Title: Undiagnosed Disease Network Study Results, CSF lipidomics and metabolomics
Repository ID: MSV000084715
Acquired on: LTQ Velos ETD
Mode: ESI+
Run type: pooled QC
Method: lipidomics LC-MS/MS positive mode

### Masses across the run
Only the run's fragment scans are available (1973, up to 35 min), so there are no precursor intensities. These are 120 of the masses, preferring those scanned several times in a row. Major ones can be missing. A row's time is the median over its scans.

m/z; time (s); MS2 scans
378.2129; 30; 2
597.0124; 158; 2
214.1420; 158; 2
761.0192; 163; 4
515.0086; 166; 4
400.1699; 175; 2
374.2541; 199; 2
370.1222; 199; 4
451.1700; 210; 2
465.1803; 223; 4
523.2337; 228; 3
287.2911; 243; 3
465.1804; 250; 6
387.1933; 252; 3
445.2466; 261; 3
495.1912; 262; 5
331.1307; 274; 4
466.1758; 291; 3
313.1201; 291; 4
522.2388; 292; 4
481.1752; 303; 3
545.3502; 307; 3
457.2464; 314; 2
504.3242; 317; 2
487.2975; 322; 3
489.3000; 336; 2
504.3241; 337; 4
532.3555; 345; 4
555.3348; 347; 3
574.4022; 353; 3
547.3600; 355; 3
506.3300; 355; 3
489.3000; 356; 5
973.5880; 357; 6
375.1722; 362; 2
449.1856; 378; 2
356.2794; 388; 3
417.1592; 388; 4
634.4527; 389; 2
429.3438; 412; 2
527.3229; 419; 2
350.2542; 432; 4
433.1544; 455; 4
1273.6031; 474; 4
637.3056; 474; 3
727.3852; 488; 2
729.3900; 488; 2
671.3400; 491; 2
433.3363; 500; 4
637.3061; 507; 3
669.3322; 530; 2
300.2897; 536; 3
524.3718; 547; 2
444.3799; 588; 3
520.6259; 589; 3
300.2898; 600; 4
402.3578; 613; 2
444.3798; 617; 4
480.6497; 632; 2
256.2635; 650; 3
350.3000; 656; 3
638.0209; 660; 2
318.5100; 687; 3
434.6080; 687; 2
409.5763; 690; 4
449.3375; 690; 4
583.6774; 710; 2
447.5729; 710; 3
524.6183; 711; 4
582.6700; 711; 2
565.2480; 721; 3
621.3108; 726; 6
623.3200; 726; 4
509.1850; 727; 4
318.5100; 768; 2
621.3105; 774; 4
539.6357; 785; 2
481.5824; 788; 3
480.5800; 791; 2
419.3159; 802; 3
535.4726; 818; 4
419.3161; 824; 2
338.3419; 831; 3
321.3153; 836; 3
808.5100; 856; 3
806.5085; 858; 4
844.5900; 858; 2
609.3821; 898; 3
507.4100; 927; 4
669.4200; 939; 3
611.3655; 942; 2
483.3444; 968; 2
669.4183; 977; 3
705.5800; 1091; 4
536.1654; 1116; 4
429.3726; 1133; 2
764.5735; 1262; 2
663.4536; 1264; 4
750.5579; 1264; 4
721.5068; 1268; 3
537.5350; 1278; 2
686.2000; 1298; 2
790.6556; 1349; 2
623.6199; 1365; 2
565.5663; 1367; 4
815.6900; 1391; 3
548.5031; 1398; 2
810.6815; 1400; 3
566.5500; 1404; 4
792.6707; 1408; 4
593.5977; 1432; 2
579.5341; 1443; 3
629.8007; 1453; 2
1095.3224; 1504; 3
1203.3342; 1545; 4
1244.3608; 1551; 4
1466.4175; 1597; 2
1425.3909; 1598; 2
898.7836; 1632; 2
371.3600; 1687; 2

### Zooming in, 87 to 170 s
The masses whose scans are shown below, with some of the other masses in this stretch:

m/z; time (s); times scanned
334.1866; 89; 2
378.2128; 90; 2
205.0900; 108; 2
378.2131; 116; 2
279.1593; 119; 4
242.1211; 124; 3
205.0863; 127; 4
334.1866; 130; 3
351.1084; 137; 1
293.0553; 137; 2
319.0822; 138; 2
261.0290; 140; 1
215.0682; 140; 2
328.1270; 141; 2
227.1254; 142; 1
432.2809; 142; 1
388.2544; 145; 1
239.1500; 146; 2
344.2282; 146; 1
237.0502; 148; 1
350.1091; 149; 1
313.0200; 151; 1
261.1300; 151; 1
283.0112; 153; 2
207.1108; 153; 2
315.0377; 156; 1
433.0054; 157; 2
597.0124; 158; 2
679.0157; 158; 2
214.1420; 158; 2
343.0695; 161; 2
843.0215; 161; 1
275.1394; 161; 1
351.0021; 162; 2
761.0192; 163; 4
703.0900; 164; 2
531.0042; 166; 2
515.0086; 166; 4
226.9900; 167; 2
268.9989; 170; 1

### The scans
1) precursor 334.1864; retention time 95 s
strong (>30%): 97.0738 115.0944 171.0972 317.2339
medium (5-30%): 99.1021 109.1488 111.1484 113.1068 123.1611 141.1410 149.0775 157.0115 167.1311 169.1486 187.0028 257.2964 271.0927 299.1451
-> Tentative composition C15H28NO7+. A better scan would help confirm this. Some main peaks are unassigned, so the spectrum may be mixed.

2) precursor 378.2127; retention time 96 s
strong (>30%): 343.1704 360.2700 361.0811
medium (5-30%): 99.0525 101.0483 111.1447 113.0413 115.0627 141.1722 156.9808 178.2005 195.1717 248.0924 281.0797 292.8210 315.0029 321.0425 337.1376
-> Tentative composition C17H32NO8+. A better scan would help confirm this. Some main peaks are unassigned, so the spectrum may be mixed.

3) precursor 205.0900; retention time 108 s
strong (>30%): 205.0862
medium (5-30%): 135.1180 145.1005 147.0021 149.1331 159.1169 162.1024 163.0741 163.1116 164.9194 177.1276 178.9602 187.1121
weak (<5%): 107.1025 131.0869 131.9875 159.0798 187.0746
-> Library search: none. No formula scored well.

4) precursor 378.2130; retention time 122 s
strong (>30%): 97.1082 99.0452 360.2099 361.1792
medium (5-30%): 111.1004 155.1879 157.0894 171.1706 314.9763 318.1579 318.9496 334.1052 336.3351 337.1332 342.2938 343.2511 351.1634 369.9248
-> Tentative composition C17H32NO8+. A better scan would help confirm this. Some main peaks are unassigned, so the spectrum may be mixed.

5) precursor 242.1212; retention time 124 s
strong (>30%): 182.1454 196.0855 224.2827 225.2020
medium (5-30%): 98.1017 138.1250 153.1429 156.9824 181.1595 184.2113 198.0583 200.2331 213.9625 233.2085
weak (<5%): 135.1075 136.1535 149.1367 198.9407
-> Tentative composition C12H20NO2S+. A better scan would help confirm this. Some main peaks are unassigned, so the spectrum may be mixed.

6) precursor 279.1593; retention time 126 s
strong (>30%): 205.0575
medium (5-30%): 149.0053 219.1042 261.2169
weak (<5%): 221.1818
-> Ion formula C16H23O4+; adduct and structure open. A better scan would help confirm this. Some main peaks are unassigned, so the spectrum may be mixed.

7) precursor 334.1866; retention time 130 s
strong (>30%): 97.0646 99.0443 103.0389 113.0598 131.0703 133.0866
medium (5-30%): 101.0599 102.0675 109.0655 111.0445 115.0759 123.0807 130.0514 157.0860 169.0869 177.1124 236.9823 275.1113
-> Tentative composition C15H28NO7+. This spectrum alone may not be enough to confirm it.
Fragment ions: m/z 97.0646 C6H9O+; m/z 99.0443 C5H7O2+; m/z 101.0599 C5H9O2+; m/z 103.0389 C4H7O3+; m/z 109.0655 C7H9O+; m/z 111.0445 C6H7O2+; m/z 113.0598 C6H9O2+; m/z 115.0759 C6H11O2+; m/z 123.0807 C8H11O+; m/z 131.0703 C6H11O3+; m/z 133.0866 C6H13O3+; m/z 157.0860 C8H13O3+; m/z 169.0869 C9H13O3+; m/z 177.1124 C8H17O4+; m/z 275.1113 C12H19O7+

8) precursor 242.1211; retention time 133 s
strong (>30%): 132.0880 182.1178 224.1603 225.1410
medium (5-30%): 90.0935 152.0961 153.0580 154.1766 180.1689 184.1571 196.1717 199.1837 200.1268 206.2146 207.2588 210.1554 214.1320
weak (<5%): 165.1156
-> Tentative composition C12H20NO2S+. A better scan would help confirm this. Some main peaks are unassigned, so the spectrum may be mixed.

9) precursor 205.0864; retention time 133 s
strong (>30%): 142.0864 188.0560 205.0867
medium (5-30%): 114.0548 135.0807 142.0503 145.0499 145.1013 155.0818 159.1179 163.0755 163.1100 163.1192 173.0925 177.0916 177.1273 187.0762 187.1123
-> Tentative composition C12H13O3+. A better scan would help confirm this.

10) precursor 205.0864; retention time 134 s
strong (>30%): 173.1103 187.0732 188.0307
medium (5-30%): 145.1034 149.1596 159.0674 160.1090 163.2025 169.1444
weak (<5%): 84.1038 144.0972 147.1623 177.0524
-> Ion formula C12H13O3+; adduct and structure open. A better scan would help confirm this. Some main peaks are unassigned, so the spectrum may be mixed.

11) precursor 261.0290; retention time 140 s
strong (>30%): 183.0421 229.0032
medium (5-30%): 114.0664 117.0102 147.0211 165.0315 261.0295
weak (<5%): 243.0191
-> Reads as metal adduct ion.

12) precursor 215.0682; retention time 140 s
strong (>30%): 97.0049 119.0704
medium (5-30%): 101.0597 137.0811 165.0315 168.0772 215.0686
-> Tentative composition C6H16O6P+. Likely class: Organic phosphonic acids and derivatives.
Fragment ions: m/z 97.0049 CH6O3P+; m/z 101.0597 C5H9O2+; m/z 119.0704 C5H11O3+; m/z 165.0315 C5H10O4P+; m/z 215.0686 precursor

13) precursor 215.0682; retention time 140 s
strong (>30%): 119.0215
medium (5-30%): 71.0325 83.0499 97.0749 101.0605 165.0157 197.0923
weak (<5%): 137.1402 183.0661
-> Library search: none. Candidate ion formulas, none certain: C5H15N2O5S+, score 0.10. Fragments with one fitting formula: 101.0605 C5H9O2+, 83.0499 C5H7O+.

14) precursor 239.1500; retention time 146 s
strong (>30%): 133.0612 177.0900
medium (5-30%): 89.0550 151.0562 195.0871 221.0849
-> Ion formula C10H23O6+; adduct and structure open. A better scan would help confirm this. Some main peaks are unassigned, so the spectrum may be mixed.

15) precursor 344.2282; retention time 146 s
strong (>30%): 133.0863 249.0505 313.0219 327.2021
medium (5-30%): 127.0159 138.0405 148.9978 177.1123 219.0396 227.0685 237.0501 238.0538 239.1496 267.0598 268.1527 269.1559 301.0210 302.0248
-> Tentative composition C14H34NO8+. A better scan would help confirm this.

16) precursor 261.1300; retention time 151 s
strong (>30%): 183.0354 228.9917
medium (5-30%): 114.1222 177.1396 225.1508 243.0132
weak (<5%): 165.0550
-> Tentative composition C10H22NaO6+. Another ion of the same compound would help confirm this. Some main peaks are unassigned, so the spectrum may be mixed.

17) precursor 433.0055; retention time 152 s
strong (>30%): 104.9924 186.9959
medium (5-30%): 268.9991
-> Reads as salt cluster ion (C10H15O10Na6+).

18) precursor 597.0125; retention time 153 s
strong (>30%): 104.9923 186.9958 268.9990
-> Reads as salt cluster ion (C14H21O14Na8+).

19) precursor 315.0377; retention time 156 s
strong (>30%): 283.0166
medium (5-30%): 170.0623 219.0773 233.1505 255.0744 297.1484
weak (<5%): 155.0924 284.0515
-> Tentative composition C7H18NaO8P2+. A better scan would help confirm this. Some main peaks are unassigned, so the spectrum may be mixed.

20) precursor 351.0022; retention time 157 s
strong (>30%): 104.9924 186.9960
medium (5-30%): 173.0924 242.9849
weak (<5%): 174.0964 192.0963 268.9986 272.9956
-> Reads as salt cluster ion (C8H12O8Na5+).

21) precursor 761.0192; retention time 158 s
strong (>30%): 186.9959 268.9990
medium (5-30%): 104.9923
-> Reads as salt cluster ion (C18H27O18Na10+).

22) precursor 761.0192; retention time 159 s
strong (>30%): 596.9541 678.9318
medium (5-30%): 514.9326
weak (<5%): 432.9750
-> Reads as salt cluster ion (C18H27O18Na10+). A better scan would help confirm this.

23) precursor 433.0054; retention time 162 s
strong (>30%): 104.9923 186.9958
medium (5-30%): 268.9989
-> Reads as salt cluster ion (C10H15O10Na6+).

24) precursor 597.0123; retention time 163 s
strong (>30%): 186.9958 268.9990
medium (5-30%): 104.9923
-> Reads as salt cluster ion (C14H21O14Na8+).

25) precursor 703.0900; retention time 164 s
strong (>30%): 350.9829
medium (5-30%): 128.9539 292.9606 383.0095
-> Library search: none. Candidate ion formulas, none certain: C21H29N4O19P2+, score 0.36.

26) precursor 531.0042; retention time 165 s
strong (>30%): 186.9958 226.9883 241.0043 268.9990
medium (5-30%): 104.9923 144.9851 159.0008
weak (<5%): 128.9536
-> Reads as inorganic or metal-containing ion. A better scan would help confirm this.

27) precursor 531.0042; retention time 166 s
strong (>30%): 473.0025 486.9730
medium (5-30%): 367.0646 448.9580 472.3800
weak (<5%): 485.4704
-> Reads as inorganic or metal-containing ion. A better scan would help confirm this.

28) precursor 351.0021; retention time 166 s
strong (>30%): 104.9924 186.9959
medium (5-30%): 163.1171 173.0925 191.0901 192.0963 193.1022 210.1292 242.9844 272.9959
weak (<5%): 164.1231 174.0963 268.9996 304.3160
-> Reads as salt cluster ion (C8H12O8Na5+). A better scan would help confirm this.

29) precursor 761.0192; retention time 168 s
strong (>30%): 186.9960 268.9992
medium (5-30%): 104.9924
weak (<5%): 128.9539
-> Reads as salt cluster ion (C18H27O18Na10+).

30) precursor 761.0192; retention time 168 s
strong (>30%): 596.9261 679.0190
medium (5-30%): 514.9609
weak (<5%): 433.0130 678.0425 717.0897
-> Reads as salt cluster ion (C18H27O18Na10+). A better scan would help confirm this.

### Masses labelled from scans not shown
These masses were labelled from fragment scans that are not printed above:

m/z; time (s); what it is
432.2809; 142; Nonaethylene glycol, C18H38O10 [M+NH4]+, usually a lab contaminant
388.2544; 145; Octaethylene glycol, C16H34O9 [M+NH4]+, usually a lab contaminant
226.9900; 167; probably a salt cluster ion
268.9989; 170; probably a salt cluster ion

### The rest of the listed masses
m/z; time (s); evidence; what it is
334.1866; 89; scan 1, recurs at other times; tentatively C15H28NO7+ (the spectrum may be mixed) (perhaps background, or a peak's tail)
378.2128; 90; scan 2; tentatively C17H32NO8+ (the spectrum may be mixed)
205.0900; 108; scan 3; unknown
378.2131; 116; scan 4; tentatively C17H32NO8+ (the spectrum may be mixed)
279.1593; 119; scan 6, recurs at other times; probably C16H23O4+ (the spectrum may be mixed) (perhaps background, or a peak's tail)
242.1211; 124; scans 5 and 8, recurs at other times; tentatively C12H20NO2S+ (the spectrum may be mixed) (perhaps background, or a peak's tail)
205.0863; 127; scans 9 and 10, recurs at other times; tentatively C12H13O3+ (perhaps background, or a peak's tail)
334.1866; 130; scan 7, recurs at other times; tentatively C15H28NO7+ (perhaps background, or a peak's tail)
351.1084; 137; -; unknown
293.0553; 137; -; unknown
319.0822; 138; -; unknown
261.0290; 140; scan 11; probably a metal adduct ion
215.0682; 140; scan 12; tentatively C6H16O6P+
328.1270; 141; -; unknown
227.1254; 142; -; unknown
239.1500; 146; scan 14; probably C10H23O6+ (the spectrum may be mixed)
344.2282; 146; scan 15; tentatively C14H34NO8+
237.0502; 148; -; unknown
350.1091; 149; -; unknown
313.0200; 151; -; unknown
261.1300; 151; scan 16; tentatively C10H22NaO6+ (the spectrum may be mixed)
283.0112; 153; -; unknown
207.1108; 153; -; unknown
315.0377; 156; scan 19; tentatively C7H18NaO8P2+ (the spectrum may be mixed)
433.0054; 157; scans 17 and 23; probably a salt cluster ion
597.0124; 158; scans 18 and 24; probably a salt cluster ion
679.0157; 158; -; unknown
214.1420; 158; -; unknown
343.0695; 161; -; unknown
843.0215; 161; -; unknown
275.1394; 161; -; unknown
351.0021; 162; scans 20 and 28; probably a salt cluster ion
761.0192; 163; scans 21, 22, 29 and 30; probably a salt cluster ion
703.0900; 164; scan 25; unknown
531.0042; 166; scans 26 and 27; probably an inorganic or metal-containing ion
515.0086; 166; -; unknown